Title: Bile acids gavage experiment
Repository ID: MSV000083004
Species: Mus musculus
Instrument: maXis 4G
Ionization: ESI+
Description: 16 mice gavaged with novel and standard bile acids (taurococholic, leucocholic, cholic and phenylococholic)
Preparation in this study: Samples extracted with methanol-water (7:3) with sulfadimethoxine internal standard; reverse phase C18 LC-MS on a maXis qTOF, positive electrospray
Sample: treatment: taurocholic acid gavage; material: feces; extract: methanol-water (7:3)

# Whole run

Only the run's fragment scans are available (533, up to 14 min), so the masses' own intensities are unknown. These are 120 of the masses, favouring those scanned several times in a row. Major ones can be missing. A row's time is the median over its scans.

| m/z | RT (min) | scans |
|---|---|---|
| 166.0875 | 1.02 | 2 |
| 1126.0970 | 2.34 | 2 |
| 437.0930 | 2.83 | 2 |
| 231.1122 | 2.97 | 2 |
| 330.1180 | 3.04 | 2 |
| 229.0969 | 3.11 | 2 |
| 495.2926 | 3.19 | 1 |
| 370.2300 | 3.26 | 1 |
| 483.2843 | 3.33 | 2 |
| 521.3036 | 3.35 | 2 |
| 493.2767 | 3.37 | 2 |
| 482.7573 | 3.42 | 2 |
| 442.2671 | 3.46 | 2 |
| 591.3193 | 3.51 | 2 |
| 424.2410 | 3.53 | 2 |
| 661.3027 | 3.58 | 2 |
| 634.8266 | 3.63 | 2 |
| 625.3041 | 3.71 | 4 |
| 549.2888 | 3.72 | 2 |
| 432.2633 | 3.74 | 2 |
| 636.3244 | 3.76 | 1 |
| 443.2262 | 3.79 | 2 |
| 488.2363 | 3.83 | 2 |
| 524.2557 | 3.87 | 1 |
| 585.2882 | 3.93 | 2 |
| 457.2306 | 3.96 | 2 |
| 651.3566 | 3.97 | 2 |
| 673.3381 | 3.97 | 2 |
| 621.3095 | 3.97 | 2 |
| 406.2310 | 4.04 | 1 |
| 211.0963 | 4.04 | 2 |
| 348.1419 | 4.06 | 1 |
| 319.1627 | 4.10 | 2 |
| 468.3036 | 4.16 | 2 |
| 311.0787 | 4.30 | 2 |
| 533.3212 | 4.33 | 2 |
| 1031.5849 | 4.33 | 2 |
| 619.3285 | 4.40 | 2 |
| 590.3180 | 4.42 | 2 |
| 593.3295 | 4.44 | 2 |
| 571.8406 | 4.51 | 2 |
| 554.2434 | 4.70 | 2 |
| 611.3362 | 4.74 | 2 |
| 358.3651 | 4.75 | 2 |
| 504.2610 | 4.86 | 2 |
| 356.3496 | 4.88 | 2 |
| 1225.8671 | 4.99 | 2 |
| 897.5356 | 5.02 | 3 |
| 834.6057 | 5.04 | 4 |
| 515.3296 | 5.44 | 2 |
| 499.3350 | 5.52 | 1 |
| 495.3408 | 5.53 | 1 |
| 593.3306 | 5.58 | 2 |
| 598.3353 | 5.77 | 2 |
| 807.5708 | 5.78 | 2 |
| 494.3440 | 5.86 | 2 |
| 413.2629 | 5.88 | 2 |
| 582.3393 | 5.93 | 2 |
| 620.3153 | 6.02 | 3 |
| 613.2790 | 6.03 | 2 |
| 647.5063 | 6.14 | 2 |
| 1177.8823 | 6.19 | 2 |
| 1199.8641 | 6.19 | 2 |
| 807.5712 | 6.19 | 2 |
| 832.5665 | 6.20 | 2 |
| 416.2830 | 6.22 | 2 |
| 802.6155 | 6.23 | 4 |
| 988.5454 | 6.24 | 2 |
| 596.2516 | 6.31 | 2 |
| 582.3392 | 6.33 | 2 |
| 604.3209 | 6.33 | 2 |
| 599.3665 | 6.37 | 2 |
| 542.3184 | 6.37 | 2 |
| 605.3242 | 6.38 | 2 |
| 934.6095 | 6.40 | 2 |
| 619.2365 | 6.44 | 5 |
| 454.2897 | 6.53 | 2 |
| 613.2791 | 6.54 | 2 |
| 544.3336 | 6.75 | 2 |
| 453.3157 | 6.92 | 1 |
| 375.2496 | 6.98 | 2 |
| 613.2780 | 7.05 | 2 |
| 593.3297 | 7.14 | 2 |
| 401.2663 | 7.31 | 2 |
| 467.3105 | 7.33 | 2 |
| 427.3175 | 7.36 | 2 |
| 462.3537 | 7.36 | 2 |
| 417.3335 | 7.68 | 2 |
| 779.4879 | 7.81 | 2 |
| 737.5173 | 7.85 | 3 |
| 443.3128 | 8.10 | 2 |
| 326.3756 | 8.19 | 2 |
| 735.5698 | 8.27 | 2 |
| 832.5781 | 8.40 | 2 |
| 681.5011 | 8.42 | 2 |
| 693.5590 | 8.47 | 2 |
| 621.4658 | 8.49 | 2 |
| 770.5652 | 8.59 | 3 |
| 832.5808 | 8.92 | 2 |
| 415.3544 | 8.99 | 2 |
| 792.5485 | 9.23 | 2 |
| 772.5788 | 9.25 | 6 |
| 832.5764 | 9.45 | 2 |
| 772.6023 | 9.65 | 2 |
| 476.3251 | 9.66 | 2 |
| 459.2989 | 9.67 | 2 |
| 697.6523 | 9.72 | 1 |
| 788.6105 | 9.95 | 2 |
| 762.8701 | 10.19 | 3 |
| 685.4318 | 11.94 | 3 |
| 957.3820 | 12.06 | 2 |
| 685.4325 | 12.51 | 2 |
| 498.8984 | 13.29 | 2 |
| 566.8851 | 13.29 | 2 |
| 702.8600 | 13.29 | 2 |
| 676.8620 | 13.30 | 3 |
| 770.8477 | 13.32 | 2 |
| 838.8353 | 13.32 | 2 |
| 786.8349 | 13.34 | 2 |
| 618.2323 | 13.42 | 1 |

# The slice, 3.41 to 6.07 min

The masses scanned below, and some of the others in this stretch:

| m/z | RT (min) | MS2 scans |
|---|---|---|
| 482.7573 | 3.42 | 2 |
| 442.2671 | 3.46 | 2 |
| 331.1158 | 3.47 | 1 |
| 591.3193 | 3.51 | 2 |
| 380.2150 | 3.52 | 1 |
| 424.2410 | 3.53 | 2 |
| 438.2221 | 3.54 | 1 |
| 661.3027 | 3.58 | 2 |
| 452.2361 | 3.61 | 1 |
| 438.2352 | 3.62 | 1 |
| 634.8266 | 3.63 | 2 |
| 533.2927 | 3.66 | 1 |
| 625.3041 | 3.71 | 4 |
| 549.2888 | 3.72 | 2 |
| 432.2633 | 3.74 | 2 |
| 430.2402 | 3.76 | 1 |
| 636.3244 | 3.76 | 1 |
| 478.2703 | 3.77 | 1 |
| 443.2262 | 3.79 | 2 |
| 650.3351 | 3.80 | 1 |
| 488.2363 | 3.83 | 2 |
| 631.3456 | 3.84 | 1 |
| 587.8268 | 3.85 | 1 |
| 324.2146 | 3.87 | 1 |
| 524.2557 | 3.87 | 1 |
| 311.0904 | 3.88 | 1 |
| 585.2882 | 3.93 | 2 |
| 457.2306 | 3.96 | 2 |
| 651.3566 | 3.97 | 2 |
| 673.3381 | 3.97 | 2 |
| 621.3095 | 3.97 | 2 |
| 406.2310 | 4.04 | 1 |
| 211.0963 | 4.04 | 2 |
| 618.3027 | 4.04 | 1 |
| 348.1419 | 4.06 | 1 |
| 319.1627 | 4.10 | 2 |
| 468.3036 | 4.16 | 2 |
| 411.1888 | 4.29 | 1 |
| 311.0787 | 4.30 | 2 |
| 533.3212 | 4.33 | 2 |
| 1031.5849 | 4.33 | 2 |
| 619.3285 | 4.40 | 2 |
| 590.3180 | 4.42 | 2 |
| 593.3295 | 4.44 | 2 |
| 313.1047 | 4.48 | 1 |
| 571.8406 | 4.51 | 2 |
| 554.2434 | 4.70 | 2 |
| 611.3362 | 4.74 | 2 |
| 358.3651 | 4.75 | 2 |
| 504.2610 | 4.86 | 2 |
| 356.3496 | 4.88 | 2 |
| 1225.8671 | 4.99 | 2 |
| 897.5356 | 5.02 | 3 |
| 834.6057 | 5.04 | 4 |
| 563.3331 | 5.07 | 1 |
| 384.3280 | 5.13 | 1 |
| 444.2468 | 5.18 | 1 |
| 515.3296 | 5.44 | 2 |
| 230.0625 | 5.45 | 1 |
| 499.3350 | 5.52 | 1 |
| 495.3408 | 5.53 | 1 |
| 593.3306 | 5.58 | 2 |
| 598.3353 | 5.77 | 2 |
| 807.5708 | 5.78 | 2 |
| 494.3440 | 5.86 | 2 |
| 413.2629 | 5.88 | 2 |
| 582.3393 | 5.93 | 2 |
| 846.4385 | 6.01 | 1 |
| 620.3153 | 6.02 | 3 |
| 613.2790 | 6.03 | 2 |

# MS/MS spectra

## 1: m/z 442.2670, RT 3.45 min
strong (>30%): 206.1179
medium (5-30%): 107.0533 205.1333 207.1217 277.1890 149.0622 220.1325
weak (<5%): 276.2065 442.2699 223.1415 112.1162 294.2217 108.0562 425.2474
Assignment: Ion C25H36N3O4+, likely [M+H]+ of C25H35N3O4; structure open. Estimated probability 0.86. Class: Phenols.
Peak assignments:
442.2699 C25H36N3O4+ precursor
220.1325 C13H18NO2+
206.1179 C12H16NO2+
205.1333 C12H17N2O+
Structure candidates for C25H35N3O4 [M+H]+, most likely first:
NCCCCN(CCCNC(=O)CCc1ccc(O)cc1)C(=O)CCc1ccc(O)cc1 (in silico) (0.11)
O=C(CCc1ccc(O)cc1)NCCCCNCCCNC(=O)CCc1ccc(O)cc1 (in silico) (0.05)
something else (0.84)

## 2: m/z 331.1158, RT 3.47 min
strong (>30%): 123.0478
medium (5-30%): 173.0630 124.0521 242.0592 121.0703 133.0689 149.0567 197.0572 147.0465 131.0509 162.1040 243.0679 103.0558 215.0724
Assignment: Ion C18H19O6+, likely [M+H]+ of C18H18O6; structure open. Much of the strong signal is not assigned to this ion.

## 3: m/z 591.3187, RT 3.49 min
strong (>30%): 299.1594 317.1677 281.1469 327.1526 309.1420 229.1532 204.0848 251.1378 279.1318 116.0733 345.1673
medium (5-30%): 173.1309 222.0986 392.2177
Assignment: Ion C26H47N4O11+, likely [M+H]+ of C26H46N4O11; structure open. Estimated probability 0.74.
Peak assignments:
345.1673 C15H25N2O7+
327.1526 C10H23N4O8+
309.1420 C10H21N4O7+
299.1594 C14H23N2O5+
281.1469 C9H21N4O6+
251.1378 C13H19N2O3+
229.1532 C11H21N2O3+
222.0986 C8H16NO6+

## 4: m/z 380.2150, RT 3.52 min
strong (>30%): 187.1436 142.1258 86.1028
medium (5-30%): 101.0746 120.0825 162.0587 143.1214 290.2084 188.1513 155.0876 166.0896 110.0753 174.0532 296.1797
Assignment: Ion C19H30N3O5+, likely [M+H]+ of C19H29N3O5; structure open. Much of the strong signal is not assigned to this ion.

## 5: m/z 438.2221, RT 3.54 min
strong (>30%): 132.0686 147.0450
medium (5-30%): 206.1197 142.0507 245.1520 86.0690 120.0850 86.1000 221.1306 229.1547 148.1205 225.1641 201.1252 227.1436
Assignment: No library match. No confident formula. Small ions: 142.0507 C6H8NO3+.

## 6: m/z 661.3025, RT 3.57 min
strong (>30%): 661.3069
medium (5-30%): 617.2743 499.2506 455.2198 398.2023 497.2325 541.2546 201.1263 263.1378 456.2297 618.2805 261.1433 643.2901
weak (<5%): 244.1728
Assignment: Ion C30H46N4NaO11+, likely [M+Na]+ of C30H46N4O11; structure open. This ion alone may not settle the call. Estimated probability 0.72.
Peak assignments:
661.3069 C30H46N4NaO11+ precursor
497.2325 C27H33N2O7+
398.2023 C16H32NO10+

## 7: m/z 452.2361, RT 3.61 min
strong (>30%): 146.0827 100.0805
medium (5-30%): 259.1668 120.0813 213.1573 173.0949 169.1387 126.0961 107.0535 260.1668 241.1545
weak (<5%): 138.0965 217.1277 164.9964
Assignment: Composition C22H34N3O7+; not identified further. This scan alone may not settle the call.

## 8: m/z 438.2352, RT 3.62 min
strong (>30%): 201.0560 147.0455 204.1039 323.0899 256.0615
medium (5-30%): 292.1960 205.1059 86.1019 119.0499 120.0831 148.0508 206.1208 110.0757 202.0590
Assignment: Tentatively Dicoumaroyl Spermidine, O=C(C=Cc1ccc(O)cc1)NCCCCNCCCNC(=O)C=Cc1ccc(O)cc1 or a related isomer (C25H31N3O4, [M+H]+). Estimated probability 0.56.
Peak assignments:
292.1960 C20H24N2+•
256.0615 C14H10NO4+ (C11H22N2 lost)
201.0560 C12H9O3+
147.0455 C9H7O2+
119.0499 C8H7O+
Structure candidates for C25H31N3O4 [M+H]+, most likely first:
Dicoumaroyl Spermidine, O=C(C=Cc1ccc(O)cc1)NCCCCNCCCNC(=O)C=Cc1ccc(O)cc1 (0.26)
O=C1CC(c2ccc(O)cc2)NCCCN(C(=O)C=Cc2ccc(O)cc2)CCCCN1 (0.11)
O=C1CC(c2ccc(O)cc2)NCCCCN(C(=O)C=Cc2ccc(O)cc2)CCCN1 (in silico) (0.03)
something else (0.60)

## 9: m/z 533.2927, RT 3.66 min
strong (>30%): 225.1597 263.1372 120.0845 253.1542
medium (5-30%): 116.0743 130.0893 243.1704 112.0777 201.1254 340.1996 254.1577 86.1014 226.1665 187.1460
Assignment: Ion C27H41N4O7+, likely [M+H]+ of C27H40N4O7; structure open. Estimated probability 0.89.
Peak assignments:
253.1542 C13H21N2O3+
243.1704 C12H23N2O3+
225.1597 C12H21N2O2+

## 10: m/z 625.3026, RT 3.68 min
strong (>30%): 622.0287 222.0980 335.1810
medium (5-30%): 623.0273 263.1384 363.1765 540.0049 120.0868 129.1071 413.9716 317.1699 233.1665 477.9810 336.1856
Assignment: Tentative composition C29H45N4O11+. This scan alone may not settle the call.

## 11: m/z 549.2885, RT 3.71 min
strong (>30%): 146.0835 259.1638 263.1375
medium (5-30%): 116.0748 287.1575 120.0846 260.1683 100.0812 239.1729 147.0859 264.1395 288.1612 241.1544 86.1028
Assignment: Tentative composition C27H41N4O8+. Estimated probability 0.63.
Peak assignments:
287.1575 C8H23N4O7+
259.1638 C12H23N2O4+
241.1544 C12H21N2O3+
239.1729 C8H23N4O4+
146.0835 C9H10N2+•

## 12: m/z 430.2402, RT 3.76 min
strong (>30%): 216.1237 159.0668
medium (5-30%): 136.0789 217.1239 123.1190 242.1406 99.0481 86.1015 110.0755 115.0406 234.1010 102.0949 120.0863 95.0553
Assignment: Tentative composition C21H36NO8+. This scan alone may not settle the call. Estimated probability 0.78.
Peak assignments:
242.1406 C12H20NO4+ (C9H16O4 lost)
217.1239 C14H17O2+
216.1237 C10H18NO4+

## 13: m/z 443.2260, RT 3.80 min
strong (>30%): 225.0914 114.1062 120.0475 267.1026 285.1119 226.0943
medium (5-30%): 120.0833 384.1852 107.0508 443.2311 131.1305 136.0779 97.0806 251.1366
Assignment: Tentative composition C23H31N4O5+. This scan alone may not settle the call.

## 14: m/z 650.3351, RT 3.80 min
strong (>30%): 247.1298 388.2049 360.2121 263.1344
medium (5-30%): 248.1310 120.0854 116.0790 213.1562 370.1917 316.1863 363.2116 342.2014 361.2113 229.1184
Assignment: Ion C31H48N5O10+, likely [M+H]+ of C31H47N5O10; structure open. Estimated probability 0.76.
Peak assignments:
388.2049 C12H30N5O9+
370.1917 C12H28N5O8+
316.1863 C14H26N3O5+
263.1344 C9H19N4O5+
247.1298 C10H19N2O5+
229.1184 C10H17N2O4+

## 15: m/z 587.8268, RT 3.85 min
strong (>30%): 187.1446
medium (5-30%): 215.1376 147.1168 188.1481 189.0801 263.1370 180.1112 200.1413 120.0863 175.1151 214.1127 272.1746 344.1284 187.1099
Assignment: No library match. No confident formula. Small ions: 147.1168 C11H15+.

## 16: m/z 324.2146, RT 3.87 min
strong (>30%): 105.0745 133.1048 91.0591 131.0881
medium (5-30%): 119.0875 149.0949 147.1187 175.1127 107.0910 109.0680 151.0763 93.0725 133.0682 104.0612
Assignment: Tentative composition C18H30NO4+. Much of the strong signal is not assigned to this ion.

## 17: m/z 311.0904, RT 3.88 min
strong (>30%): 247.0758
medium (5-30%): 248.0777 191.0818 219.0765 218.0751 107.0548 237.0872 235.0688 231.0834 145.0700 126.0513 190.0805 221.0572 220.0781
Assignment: Composition C18H15O5+; not identified further. This scan alone may not settle the call. Much of the strong signal is not assigned to this ion.

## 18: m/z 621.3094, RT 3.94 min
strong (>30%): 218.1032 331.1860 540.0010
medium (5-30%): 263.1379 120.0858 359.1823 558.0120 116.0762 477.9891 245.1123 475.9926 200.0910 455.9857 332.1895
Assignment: Ion C30H45N4O10+, likely [M+H]+ of C30H44N4O10; structure open. Estimated probability 0.89.
Peak assignments:
359.1823 C16H27N2O7+
331.1860 C15H27N2O6+
263.1379 C14H19N2O3+
245.1123 C10H17N2O5+
218.1032 C9H16NO5+
200.0910 C9H14NO4+

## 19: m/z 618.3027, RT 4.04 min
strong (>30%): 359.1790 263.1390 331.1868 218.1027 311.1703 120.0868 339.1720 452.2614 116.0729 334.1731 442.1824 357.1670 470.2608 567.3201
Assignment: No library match. No confident formula.

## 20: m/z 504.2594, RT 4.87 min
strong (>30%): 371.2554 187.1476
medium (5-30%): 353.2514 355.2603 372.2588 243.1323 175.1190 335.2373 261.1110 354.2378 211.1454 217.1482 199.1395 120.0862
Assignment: Tentative composition C24H42NO8S+.

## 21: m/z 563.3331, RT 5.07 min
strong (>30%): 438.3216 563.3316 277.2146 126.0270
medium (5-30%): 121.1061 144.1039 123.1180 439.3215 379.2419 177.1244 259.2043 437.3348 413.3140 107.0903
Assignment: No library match. No confident formula. Small ions: 123.1180 C9H15+.

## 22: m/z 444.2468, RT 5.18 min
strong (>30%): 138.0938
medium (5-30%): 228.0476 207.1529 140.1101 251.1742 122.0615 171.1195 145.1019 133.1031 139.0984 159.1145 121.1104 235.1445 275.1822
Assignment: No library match. No confident formula. Small ions: 145.1019 C11H13+, 122.0615 C7H8NO+.

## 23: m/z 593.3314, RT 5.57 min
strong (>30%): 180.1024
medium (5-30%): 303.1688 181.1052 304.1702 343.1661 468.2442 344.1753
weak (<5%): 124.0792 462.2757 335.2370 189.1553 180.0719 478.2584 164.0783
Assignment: [M+H]+ of C33H44N4O6; best candidate, uncertain: Urobilinogen, CCC1=C(C)C(Cc2[nH]c(Cc3[nH]c(CC4NC(=O)C(C)=C4CC)c(C)c3CCC(=O)O)c(CCC(=O)O)c2C)NC1=O. Estimated probability 0.62. Class: Tetrapyrroles and derivatives.
Peak assignments:
344.1753 C22H22N3O+
343.1661 C19H23N2O4+
180.1024 C10H14NO2+
Structure candidates for C33H44N4O6 [M+H]+, most likely first:
Urobilinogen, CCC1=C(C)C(Cc2[nH]c(Cc3[nH]c(CC4NC(=O)C(C)=C4CC)c(C)c3CCC(=O)O)c(CCC(=O)O)c2C)NC1=O (0.62)
CCC1=C(C)C(Cc2[nH]c(Cc3[nH]c(CC4NC(=O)C(CC)=C4C)c(C)c3CCC(=O)O)c(CCC(=O)O)c2C)NC1=O (0.06)
something else (0.32)

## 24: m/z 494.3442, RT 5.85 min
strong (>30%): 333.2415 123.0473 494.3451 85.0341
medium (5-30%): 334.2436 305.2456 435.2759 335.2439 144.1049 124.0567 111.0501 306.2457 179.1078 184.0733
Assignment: Tentative composition C28H48NO6+.

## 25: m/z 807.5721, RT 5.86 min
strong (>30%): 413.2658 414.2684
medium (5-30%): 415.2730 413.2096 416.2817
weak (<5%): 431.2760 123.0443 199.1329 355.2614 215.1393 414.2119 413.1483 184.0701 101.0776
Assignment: Tentative composition C48H80NaO8+. This scan alone may not settle the call. Estimated probability 0.81.
Peak assignments:
413.2658 C24H38NaO4+

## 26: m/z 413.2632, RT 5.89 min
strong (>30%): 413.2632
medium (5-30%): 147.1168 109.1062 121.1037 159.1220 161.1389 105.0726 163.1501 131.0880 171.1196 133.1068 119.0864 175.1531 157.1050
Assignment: Tentative composition C24H38NaO4+.

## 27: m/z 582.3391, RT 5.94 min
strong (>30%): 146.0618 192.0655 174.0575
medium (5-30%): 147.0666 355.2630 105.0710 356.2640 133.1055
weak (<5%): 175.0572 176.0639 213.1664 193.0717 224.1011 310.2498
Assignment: Composition C34H48NO7+; not identified further. This scan alone may not settle the call. Much of the strong signal is not assigned to this ion.

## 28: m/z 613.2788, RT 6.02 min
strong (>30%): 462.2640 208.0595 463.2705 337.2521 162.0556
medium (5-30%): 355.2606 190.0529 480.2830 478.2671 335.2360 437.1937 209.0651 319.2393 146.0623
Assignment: Tentatively 3-Sulfocholyltaurine, CC(CCC(=O)NCCS(=O)(=O)O)C1CCC2C3C(O)CC4CC(OS(=O)(=O)O)CCC4(C)C3CC(O)C12C or a related isomer (C26H45NO10S2, [M+NH4]+). This scan alone may not settle the call. Estimated probability 0.51.
Peak assignments:
463.2705 C23H43O7S+ (C3H6N2O3S lost)
437.1937 C18H33N2O8S+ (C8H16O2S lost)
355.2606 C19H35N2O4+
319.2393 C19H31N2O2+
208.0595 C10H10NO4+
190.0529 C7H12NO3S+
162.0556 C9H8NO2+
Structure candidates for C26H45NO10S2 [M+NH4]+, most likely first:
3-Sulfocholyltaurine, CC(CCC(=O)NCCS(=O)(=O)O)C1CCC2C3C(O)CC4CC(OS(=O)(=O)O)CCC4(C)C3CC(O)C12C (0.22)
CC(CCC(=O)NCCS(=O)(=O)O)C1CCC2C3C(OS(=O)(=O)O)CC4CC(O)CCC4(C)C3CC(O)C12C (0.11)
something else (0.67)

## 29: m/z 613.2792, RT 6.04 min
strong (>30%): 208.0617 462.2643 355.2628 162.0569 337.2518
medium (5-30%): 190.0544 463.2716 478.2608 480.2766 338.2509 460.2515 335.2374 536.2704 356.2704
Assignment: Tentatively 3-Sulfocholyltaurine, CC(CCC(=O)NCCS(=O)(=O)O)C1CCC2C3C(O)CC4CC(OS(=O)(=O)O)CCC4(C)C3CC(O)C12C or a related isomer (C26H45NO10S2, [M+NH4]+). This scan alone may not settle the call. Estimated probability 0.50.
Peak assignments:
536.2704 C25H46NO7S2+ (CH3NO3 lost)
463.2716 C23H43O7S+ (C3H6N2O3S lost)
460.2515 C22H38NO9+ (C4H11NOS2 lost)
355.2628 C24H35O2+
208.0617 C10H10NO4+
190.0544 C7H12NO3S+
Structure candidates for C26H45NO10S2 [M+NH4]+, most likely first:
3-Sulfocholyltaurine, CC(CCC(=O)NCCS(=O)(=O)O)C1CCC2C3C(O)CC4CC(OS(=O)(=O)O)CCC4(C)C3CC(O)C12C (0.20)
CC(CCC(=O)NCCS(=O)(=O)O)C1CCC2C3C(OS(=O)(=O)O)CC4CC(O)CCC4(C)C3CC(O)C12C (0.10)
something else (0.70)

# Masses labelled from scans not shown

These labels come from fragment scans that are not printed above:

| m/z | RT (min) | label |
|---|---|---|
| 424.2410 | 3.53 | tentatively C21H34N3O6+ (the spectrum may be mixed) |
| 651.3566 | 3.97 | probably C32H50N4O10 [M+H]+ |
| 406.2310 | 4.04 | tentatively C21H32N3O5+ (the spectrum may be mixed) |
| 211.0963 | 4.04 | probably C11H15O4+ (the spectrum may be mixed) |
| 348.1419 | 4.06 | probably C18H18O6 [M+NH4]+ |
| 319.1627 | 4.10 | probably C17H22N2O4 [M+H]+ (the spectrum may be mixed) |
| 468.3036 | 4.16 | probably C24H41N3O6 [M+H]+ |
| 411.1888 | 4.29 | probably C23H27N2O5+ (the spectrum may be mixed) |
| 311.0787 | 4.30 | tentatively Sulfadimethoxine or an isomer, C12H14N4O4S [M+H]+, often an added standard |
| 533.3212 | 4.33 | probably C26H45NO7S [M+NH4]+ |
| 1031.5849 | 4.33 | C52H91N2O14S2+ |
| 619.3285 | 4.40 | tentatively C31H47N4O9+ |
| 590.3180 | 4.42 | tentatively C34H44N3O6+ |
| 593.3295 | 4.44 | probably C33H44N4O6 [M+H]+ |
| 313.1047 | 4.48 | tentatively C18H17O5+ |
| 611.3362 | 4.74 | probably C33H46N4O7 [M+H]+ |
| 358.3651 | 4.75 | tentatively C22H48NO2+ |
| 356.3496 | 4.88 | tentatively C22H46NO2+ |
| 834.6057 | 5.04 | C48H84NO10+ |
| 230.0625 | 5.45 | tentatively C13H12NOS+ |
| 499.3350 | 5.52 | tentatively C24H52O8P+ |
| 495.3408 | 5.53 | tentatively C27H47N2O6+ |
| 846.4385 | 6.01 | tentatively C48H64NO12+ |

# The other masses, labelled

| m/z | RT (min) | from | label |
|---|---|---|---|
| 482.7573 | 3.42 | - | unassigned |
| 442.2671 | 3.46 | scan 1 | probably C25H35N3O4 [M+H]+ |
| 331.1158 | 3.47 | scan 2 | probably C18H18O6 [M+H]+ (the spectrum may be mixed) |
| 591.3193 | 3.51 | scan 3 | probably C26H46N4O11 [M+H]+ |
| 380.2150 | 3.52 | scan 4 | probably C19H29N3O5 [M+H]+ (the spectrum may be mixed) |
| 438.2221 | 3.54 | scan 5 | unassigned |
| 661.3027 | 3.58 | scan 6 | probably C30H46N4O11 [M+Na]+ |
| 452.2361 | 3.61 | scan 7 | probably C22H34N3O7+ |
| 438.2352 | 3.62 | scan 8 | tentatively Dicoumaroyl Spermidine or an isomer, C25H31N3O4 [M+H]+ |
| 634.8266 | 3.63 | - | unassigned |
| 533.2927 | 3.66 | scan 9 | probably C27H40N4O7 [M+H]+ |
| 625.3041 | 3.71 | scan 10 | tentatively C29H45N4O11+ |
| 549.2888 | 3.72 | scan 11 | tentatively C27H41N4O8+ |
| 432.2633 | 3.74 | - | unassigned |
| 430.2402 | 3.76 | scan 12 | tentatively C21H36NO8+ |
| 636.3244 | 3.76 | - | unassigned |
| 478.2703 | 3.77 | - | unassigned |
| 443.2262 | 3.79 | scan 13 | tentatively C23H31N4O5+ |
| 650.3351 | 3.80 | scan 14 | probably C31H47N5O10 [M+H]+ |
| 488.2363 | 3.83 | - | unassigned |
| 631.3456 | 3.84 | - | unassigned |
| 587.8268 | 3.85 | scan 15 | unassigned |
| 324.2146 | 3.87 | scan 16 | tentatively C18H30NO4+ (the spectrum may be mixed) |
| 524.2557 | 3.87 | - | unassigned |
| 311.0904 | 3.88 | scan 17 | probably C18H15O5+ (the spectrum may be mixed) |
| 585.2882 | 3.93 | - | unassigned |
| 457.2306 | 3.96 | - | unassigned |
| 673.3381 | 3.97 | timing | probably [M+Na]+ of the molecule that gives 651.3566 (C32H50N4O10) |
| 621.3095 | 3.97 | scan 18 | probably C30H44N4O10 [M+H]+ |
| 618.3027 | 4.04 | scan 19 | unassigned |
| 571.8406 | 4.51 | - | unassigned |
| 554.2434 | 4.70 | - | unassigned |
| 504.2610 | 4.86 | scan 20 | tentatively C24H42NO8S+ |
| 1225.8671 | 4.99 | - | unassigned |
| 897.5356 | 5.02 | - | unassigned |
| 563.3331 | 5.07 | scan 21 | unassigned |
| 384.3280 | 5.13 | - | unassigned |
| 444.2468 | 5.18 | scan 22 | unassigned |
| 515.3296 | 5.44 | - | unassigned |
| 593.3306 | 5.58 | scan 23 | tentatively Urobilinogen, C33H44N4O6 [M+H]+ |
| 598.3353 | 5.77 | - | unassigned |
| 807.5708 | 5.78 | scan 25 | tentatively C48H80NaO8+ |
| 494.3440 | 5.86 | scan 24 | tentatively C28H48NO6+ |
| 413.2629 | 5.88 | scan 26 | tentatively C24H38NaO4+ |
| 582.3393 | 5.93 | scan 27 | probably C34H48NO7+ (the spectrum may be mixed) |
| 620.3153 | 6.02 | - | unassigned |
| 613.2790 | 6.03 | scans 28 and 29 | tentatively 3-Sulfocholyltaurine or an isomer, C26H45NO10S2 [M+NH4]+ |

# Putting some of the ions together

- At 3.97 min, 2 masses probably come from one molecule, C32H50N4O10: 651.3566 [M+H]+ and 673.3381 [M+Na]+.